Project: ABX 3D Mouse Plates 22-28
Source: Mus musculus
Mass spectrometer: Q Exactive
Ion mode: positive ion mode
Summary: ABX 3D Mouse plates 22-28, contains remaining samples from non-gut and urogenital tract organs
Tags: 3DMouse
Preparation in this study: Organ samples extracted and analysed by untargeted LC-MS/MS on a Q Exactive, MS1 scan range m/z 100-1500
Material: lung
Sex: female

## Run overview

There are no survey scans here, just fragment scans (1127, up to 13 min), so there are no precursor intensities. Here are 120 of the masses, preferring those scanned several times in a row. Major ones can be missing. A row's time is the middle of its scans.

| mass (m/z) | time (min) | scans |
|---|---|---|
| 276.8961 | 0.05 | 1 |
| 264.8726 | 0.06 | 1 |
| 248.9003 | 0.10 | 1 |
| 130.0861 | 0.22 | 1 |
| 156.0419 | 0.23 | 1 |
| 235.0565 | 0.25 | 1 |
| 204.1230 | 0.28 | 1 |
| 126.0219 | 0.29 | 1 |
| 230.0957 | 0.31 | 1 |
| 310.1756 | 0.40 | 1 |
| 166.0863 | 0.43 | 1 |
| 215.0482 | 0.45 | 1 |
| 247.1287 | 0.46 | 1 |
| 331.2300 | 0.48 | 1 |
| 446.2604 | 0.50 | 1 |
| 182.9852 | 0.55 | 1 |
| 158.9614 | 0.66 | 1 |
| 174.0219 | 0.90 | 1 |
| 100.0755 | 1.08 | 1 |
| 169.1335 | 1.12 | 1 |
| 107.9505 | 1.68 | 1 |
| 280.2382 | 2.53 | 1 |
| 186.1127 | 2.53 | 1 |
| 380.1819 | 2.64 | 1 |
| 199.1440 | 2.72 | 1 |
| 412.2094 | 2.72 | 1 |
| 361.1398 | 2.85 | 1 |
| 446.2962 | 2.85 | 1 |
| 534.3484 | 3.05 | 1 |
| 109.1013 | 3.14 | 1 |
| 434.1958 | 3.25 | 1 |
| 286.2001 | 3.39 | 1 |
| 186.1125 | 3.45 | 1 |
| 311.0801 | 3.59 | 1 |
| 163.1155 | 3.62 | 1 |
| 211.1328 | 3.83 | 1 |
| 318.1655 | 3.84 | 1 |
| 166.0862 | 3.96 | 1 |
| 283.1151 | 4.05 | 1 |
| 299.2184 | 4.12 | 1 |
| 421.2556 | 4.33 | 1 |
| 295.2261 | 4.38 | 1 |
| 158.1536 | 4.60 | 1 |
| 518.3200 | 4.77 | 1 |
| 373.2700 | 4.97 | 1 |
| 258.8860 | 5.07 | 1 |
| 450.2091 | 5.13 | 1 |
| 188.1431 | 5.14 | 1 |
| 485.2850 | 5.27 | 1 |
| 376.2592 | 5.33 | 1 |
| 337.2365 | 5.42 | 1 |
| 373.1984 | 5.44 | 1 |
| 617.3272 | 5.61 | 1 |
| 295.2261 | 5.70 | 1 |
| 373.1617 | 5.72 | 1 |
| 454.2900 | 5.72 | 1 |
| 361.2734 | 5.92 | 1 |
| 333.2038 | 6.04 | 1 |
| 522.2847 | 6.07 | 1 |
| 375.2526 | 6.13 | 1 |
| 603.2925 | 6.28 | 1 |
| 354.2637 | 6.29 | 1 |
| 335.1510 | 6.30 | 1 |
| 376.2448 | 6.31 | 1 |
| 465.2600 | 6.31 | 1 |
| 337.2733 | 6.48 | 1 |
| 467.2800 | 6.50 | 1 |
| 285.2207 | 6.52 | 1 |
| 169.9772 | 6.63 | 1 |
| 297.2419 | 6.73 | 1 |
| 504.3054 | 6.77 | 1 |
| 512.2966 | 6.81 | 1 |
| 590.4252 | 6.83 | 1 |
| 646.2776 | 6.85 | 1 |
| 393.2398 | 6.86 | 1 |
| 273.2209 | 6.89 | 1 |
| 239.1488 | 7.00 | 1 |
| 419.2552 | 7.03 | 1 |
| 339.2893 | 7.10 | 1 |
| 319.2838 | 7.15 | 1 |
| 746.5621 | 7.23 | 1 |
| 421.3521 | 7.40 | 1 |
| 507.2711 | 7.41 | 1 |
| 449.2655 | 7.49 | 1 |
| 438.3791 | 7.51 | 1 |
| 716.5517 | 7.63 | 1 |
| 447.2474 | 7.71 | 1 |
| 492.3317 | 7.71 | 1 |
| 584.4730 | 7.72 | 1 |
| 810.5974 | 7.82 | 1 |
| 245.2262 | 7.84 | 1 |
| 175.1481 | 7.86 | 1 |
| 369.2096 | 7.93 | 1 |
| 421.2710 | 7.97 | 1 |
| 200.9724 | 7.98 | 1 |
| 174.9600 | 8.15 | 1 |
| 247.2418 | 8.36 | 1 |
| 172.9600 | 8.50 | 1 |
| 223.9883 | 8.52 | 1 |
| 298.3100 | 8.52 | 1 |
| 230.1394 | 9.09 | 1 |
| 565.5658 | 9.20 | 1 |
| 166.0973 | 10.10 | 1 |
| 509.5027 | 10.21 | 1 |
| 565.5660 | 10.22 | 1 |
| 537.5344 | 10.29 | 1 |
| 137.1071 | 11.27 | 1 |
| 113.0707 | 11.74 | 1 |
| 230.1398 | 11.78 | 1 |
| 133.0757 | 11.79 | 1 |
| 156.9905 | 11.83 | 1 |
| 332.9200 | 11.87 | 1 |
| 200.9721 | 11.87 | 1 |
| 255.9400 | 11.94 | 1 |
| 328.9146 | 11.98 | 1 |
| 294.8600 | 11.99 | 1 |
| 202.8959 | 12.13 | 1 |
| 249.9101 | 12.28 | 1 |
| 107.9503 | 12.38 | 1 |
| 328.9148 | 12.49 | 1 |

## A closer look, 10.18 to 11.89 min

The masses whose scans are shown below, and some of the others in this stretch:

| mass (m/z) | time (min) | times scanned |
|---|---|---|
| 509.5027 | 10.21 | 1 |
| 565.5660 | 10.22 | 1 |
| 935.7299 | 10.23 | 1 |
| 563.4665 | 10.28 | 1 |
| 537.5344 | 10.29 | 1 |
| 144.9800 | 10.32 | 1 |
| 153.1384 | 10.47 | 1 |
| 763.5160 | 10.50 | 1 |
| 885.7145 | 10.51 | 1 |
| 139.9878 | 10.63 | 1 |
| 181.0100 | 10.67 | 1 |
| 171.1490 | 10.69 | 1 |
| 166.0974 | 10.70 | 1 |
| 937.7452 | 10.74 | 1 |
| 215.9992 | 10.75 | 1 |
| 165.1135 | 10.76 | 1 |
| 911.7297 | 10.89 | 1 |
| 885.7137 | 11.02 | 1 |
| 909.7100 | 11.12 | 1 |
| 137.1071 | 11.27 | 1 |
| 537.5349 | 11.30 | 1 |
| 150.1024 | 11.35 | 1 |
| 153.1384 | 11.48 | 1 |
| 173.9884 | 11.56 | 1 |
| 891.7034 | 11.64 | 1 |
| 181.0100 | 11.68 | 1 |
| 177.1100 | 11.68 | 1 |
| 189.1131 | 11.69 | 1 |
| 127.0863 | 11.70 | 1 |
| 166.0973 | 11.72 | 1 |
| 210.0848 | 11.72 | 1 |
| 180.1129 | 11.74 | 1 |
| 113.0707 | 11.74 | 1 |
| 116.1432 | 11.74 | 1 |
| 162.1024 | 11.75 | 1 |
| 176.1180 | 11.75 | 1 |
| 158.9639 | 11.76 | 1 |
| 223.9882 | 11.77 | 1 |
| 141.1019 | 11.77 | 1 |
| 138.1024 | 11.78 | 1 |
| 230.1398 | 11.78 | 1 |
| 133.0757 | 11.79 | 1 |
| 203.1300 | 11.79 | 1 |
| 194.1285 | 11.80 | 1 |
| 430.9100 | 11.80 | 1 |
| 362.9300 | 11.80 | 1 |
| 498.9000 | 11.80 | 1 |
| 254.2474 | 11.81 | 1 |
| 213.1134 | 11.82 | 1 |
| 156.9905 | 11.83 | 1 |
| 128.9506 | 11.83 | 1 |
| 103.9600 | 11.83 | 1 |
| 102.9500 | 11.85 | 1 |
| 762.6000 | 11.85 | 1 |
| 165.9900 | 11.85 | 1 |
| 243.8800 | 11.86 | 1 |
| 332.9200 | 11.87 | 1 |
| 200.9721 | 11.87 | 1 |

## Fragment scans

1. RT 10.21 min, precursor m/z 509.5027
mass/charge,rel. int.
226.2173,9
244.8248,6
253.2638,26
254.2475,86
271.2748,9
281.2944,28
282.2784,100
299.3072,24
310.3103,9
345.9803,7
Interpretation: C32H65N2O2+; most likely C32H64N2O2 as [M+H]+. No structure assigned. Estimated probability 0.93. Likely class: Fatty Acyls.
Fragment ions:
  m/z 226.2173 C14H28NO+
  m/z 253.2638 C16H33N2+
  m/z 254.2475 C16H32NO+
  m/z 271.2748 C16H35N2O+
  m/z 281.2944 C18H37N2+
  m/z 282.2784 C18H36NO+
  m/z 310.3103 C20H40NO+
Ranked candidates for C32H64N2O2 [M+H]+:
  N-[2-(tetradecanoylamino)ethyl]hexadecanamide, CCCCCCCCCCCCCCCC(=O)NCCNC(=O)CCCCCCCCCCCCC (0.50)
  other (0.50)

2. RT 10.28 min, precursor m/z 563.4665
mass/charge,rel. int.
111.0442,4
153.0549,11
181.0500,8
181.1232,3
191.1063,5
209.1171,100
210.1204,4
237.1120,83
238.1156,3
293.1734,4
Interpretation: C35H63O5+; most likely C35H62O5 as [M+H]+. No structure assigned. Estimated probability 0.96.
Fragment ions:
  m/z 153.0549 C8H9O3+
  m/z 181.0500 C9H9O4+
  m/z 191.1063 C12H15O2+
  m/z 209.1171 C12H17O3+
  m/z 237.1120 C13H17O4+

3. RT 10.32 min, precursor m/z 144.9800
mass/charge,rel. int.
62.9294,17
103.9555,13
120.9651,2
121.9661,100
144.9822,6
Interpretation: Likely inorganic or metal-containing ion. A better scan would help confirm this. Estimated probability 0.78.

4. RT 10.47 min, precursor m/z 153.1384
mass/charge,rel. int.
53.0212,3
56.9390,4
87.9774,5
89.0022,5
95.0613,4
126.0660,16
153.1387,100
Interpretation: Tentative composition C9H17N2+. A better scan would help confirm this.

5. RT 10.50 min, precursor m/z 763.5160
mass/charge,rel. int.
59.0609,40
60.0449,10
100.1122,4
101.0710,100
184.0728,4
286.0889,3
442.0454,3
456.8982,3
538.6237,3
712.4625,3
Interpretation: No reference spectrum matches. Formula: undetermined. By mass alone: 101.0710 C4H9N2O+, 60.0449 C2H6NO+, 59.0609 C2H7N2+.

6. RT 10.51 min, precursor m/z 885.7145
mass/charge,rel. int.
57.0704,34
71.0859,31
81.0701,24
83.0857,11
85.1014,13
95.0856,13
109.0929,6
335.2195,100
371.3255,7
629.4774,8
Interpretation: Tentative composition C53H98NaO8+.
Fragment ions:
  m/z 57.0704 C4H9+
  m/z 71.0859 C5H11+
  m/z 81.0701 C6H9+
  m/z 83.0857 C6H11+
  m/z 85.1014 C6H13+
  m/z 95.0856 C7H11+
  m/z 335.2195 C18H32NaO4+
  m/z 629.4774 C37H66NaO6+

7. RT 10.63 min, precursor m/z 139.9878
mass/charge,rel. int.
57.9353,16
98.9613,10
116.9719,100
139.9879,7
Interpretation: Likely inorganic or metal-containing ion. Estimated probability 0.80.

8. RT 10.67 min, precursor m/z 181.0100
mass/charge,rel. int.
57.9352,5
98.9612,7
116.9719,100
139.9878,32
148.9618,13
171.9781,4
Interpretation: Likely inorganic or metal-containing ion. Estimated probability 0.80.

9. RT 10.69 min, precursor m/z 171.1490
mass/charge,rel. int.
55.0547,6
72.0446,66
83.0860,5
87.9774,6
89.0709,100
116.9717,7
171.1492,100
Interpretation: C9H19N2O+; most likely C9H18N2O as [M+H]+. No structure assigned. Estimated probability 0.90.
Fragment ions:
  m/z 55.0547 C4H7+
  m/z 72.0446 C3H6NO+ loss of C6H13N
  m/z 83.0860 C6H11+ loss of C3H8N2O
  m/z 89.0709 C3H9N2O+ loss of C6H10
  m/z 171.1492 C9H19N2O+ precursor
Ranked candidates for C9H18N2O [M+H]+:
  3-Cyclohexyl-1,1-dimethylurea, CN(C)C(=O)NC1CCCCC1 (0.19)
  other (0.81)

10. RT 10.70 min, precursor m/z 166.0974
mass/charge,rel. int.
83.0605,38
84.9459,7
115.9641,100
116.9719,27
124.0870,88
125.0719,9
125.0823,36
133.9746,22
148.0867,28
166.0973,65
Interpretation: The ion is C8H12N3O+. A better scan would help confirm this.

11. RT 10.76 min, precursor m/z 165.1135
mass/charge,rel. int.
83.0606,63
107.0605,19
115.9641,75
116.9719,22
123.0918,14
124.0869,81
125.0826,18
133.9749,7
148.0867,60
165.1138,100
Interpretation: The ion is C8H13N4+. Estimated probability 1.00.
Fragment ions:
  m/z 83.0606 C4H7N2+ loss of C4H6N2
  m/z 107.0605 C6H7N2+ loss of C2H6N2
  m/z 123.0918 C7H11N2+ loss of CH2N2
  m/z 124.0869 C6H10N3+ loss of C2H3N
  m/z 125.0826 C5H9N4+ loss of C3H4
  m/z 148.0867 C8H10N3+ loss of NH3
  m/z 165.1138 C8H13N4+ precursor

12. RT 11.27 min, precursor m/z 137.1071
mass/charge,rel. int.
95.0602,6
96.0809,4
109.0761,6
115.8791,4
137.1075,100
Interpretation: The ion is C8H13N2+. Estimated probability 1.00.
Fragment ions:
  m/z 95.0602 C5H7N2+ loss of C3H6
  m/z 96.0809 C6H10N+ loss of C2H3N
  m/z 109.0761 C6H9N2+ loss of C2H4
  m/z 137.1075 C8H13N2+ precursor

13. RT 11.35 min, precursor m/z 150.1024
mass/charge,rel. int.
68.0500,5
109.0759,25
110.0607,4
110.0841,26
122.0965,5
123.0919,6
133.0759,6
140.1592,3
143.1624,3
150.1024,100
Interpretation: The ion is C8H12N3+. Estimated probability 1.00.
Fragment ions:
  m/z 68.0500 C4H6N+ loss of C4H6N2
  m/z 109.0759 C6H9N2+ loss of C2H3N
  m/z 123.0919 C7H11N2+ loss of HCN
  m/z 133.0759 C8H9N2+ loss of NH3
  m/z 150.1024 C8H12N3+ precursor

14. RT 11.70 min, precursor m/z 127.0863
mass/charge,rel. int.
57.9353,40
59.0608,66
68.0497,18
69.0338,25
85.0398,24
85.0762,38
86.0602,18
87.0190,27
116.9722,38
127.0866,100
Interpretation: C6H11N2O+; most likely C6H10N2O as [M+H]+. No structure assigned. Estimated probability 0.91.
Fragment ions:
  m/z 59.0608 C2H7N2+ loss of C4H4O
  m/z 68.0497 C4H6N+ loss of C2H5NO
  m/z 69.0338 C4H5O+ loss of C2H6N2
  m/z 85.0398 C3H5N2O+ loss of C3H6
  m/z 85.0762 C4H9N2+ loss of C2H2O
  m/z 86.0602 C4H8NO+ loss of C2H3N
  m/z 127.0866 C6H11N2O+ precursor
Ranked candidates for C6H10N2O [M+H]+:
  2,4-dimethyl-4,5-dihydro-1H-pyrimidin-6-one, CC1=NC(C)CC(=O)N1 (0.49)
  2-methyl-1,4,5,6-tetrahydro-1,3-diazepin-7-one, CC1=NCCCC(=O)N1 (0.03)
  other (0.48)

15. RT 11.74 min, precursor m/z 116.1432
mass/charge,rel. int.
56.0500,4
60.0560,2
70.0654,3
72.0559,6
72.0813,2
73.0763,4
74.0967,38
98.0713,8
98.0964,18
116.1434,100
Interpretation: C7H18N+; most likely C7H17N as [M+H]+. No structure assigned. Estimated probability 0.97. Likely class: Organonitrogen compounds.
Fragment ions:
  m/z 72.0813 C4H10N+ loss of C3H8
  m/z 74.0967 C4H12N+ loss of C3H6
  m/z 116.1434 C7H18N+ precursor

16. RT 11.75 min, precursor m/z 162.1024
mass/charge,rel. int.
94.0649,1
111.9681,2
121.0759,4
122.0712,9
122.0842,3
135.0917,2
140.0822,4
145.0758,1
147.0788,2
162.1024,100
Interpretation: The ion is C9H12N3+. Estimated probability 1.00.
Fragment ions:
  m/z 94.0649 C6H8N+ loss of C3H4N2
  m/z 121.0759 C7H9N2+ loss of C2H3N
  m/z 122.0712 C6H8N3+ loss of C3H4
  m/z 122.0842 C7H10N2+•
  m/z 135.0917 C8H11N2+ loss of HCN
  m/z 145.0758 C9H9N2+ loss of NH3
  m/z 147.0788 C8H9N3+•
  m/z 162.1024 C9H12N3+ precursor

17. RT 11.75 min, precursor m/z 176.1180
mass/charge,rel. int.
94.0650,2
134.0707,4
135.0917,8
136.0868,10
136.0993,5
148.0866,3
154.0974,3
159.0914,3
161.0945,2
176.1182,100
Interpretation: The ion is C10H14N3+. Estimated probability 0.99.
Fragment ions:
  m/z 94.0650 C6H8N+ loss of C4H6N2
  m/z 134.0707 C7H8N3+ loss of C3H6
  m/z 135.0917 C8H11N2+ loss of C2H3N
  m/z 136.0868 C7H10N3+ loss of C3H4
  m/z 136.0993 C8H12N2+•
  m/z 148.0866 C8H10N3+ loss of C2H4
  m/z 159.0914 C10H11N2+ loss of NH3
  m/z 161.0945 C9H11N3+•
  m/z 176.1182 C10H14N3+ precursor

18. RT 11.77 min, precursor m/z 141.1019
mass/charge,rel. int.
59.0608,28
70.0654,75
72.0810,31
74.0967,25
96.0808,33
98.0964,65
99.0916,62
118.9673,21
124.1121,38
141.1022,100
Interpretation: The ion is C7H13N2O+. Estimated probability 1.00.
Fragment ions:
  m/z 59.0608 C2H7N2+ loss of C5H6O
  m/z 70.0654 C4H8N+ loss of C3H5NO
  m/z 72.0810 C4H10N+ loss of C3H3NO
  m/z 74.0967 C4H12N+ loss of C3HNO
  m/z 96.0808 C6H10N+ loss of CH3NO
  m/z 98.0964 C6H12N+ loss of HNCO
  m/z 99.0916 C5H11N2+ loss of C2H2O
  m/z 141.1022 C7H13N2O+ precursor

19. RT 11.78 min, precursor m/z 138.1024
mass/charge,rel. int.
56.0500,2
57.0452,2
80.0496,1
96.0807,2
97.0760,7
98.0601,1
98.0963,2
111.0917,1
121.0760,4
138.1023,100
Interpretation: The ion is C7H12N3+. Estimated probability 1.00.
Fragment ions:
  m/z 56.0500 C3H6N+ loss of C4H6N2
  m/z 57.0452 C2H5N2+ loss of C5H7N
  m/z 80.0496 C5H6N+ loss of C2H6N2
  m/z 96.0807 C6H10N+ loss of CH2N2
  m/z 97.0760 C5H9N2+ loss of C2H3N
  m/z 98.0963 C6H12N+ loss of CN2
  m/z 111.0917 C6H11N2+ loss of HCN
  m/z 121.0760 C7H9N2+ loss of NH3
  m/z 138.1023 C7H12N3+ precursor

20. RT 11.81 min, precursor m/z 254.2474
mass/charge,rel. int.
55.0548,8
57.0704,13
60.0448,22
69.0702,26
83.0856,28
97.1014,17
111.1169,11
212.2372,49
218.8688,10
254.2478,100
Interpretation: The ion is C16H32NO+. Estimated probability 1.00.
Fragment ions:
  m/z 55.0548 C4H7+
  m/z 57.0704 C4H9+
  m/z 60.0448 C2H6NO+
  m/z 69.0702 C5H9+
  m/z 83.0856 C6H11+
  m/z 97.1014 C7H13+
  m/z 111.1169 C8H15+
  m/z 212.2372 C14H30N+ loss of C2H2O
  m/z 254.2478 C16H32NO+ precursor

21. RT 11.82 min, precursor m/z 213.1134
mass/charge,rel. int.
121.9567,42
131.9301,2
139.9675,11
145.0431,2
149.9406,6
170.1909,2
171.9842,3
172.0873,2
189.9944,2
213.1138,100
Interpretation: Likely inorganic or metal-containing ion. A better scan would help confirm this. Estimated probability 0.78.

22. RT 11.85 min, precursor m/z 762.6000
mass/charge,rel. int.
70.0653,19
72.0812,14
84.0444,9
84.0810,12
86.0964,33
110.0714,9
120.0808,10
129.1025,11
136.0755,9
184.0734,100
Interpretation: Lipid: PC 34:0 (C42H84NO8P, [M+H]+).
Fragment ions:
  m/z 70.0653 C4H8N+
  m/z 72.0812 C4H10N+
  m/z 84.0444 C4H6NO+
  m/z 84.0810 C5H10N+
  m/z 86.0964 C5H12N+
  m/z 120.0808 C8H10N+
  m/z 136.0755 C8H10NO+
  m/z 184.0734 C5H15NO4P+

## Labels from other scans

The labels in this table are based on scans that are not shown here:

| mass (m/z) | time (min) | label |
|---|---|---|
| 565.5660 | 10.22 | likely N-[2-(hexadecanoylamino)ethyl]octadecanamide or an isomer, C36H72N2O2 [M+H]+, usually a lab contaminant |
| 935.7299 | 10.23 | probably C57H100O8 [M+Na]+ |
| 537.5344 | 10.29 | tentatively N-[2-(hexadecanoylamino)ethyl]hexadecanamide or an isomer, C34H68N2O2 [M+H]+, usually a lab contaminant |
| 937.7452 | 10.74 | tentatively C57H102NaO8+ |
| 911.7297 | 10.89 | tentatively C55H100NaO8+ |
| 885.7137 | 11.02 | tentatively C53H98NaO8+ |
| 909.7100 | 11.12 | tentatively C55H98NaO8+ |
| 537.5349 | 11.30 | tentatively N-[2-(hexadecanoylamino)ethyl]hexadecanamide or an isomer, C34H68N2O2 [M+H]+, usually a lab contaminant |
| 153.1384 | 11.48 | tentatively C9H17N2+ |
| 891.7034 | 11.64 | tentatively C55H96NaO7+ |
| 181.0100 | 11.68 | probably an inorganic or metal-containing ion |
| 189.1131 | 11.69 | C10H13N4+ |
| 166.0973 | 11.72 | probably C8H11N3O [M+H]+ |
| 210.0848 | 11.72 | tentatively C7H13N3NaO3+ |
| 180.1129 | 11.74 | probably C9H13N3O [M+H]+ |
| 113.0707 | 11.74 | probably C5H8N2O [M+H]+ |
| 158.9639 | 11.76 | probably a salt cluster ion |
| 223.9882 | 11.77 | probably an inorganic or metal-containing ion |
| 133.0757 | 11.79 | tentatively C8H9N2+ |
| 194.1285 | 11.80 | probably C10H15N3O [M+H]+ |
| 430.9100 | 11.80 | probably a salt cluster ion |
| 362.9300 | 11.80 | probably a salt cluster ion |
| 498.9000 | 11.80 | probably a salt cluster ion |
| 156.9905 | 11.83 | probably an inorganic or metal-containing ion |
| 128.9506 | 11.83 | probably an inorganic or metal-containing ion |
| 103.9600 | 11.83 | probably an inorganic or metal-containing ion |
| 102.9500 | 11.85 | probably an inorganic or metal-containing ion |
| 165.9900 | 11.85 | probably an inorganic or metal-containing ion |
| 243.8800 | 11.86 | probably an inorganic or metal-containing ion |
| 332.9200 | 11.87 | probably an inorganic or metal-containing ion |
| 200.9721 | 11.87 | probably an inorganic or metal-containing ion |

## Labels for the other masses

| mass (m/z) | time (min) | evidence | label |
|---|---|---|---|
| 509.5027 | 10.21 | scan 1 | probably C32H64N2O2 [M+H]+ |
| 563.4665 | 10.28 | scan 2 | probably C35H62O5 [M+H]+ |
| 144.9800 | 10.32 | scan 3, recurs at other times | probably an inorganic or metal-containing ion (perhaps background, or a peak's tail) |
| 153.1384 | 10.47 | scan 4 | tentatively C9H17N2+ |
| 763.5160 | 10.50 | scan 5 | unassigned |
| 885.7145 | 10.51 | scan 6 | tentatively C53H98NaO8+ |
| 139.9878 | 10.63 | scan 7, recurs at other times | probably an inorganic or metal-containing ion (perhaps background, or a peak's tail) |
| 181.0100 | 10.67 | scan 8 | probably an inorganic or metal-containing ion |
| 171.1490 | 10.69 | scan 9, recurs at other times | probably C9H18N2O [M+H]+ (perhaps background, or a peak's tail) |
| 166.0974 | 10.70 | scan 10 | probably C8H12N3O+ |
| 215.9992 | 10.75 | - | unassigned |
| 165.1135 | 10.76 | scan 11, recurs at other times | C8H13N4+ (perhaps background, or a peak's tail) |
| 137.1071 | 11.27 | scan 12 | C8H13N2+ |
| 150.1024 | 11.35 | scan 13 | C8H12N3+ |
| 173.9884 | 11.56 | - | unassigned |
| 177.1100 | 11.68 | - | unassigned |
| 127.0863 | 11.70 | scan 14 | probably C6H10N2O [M+H]+ |
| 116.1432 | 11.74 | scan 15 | probably C7H17N [M+H]+ |
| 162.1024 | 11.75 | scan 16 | C9H12N3+ |
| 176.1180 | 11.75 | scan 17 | C10H14N3+ |
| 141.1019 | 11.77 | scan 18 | C7H13N2O+ |
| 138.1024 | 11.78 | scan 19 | C7H12N3+ |
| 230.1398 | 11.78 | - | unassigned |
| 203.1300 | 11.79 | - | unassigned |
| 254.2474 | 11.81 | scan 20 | C16H32NO+ |
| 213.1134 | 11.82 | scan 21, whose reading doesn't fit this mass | unassigned |
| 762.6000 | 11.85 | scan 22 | PC 34:0, C42H84NO8P [M+H]+ |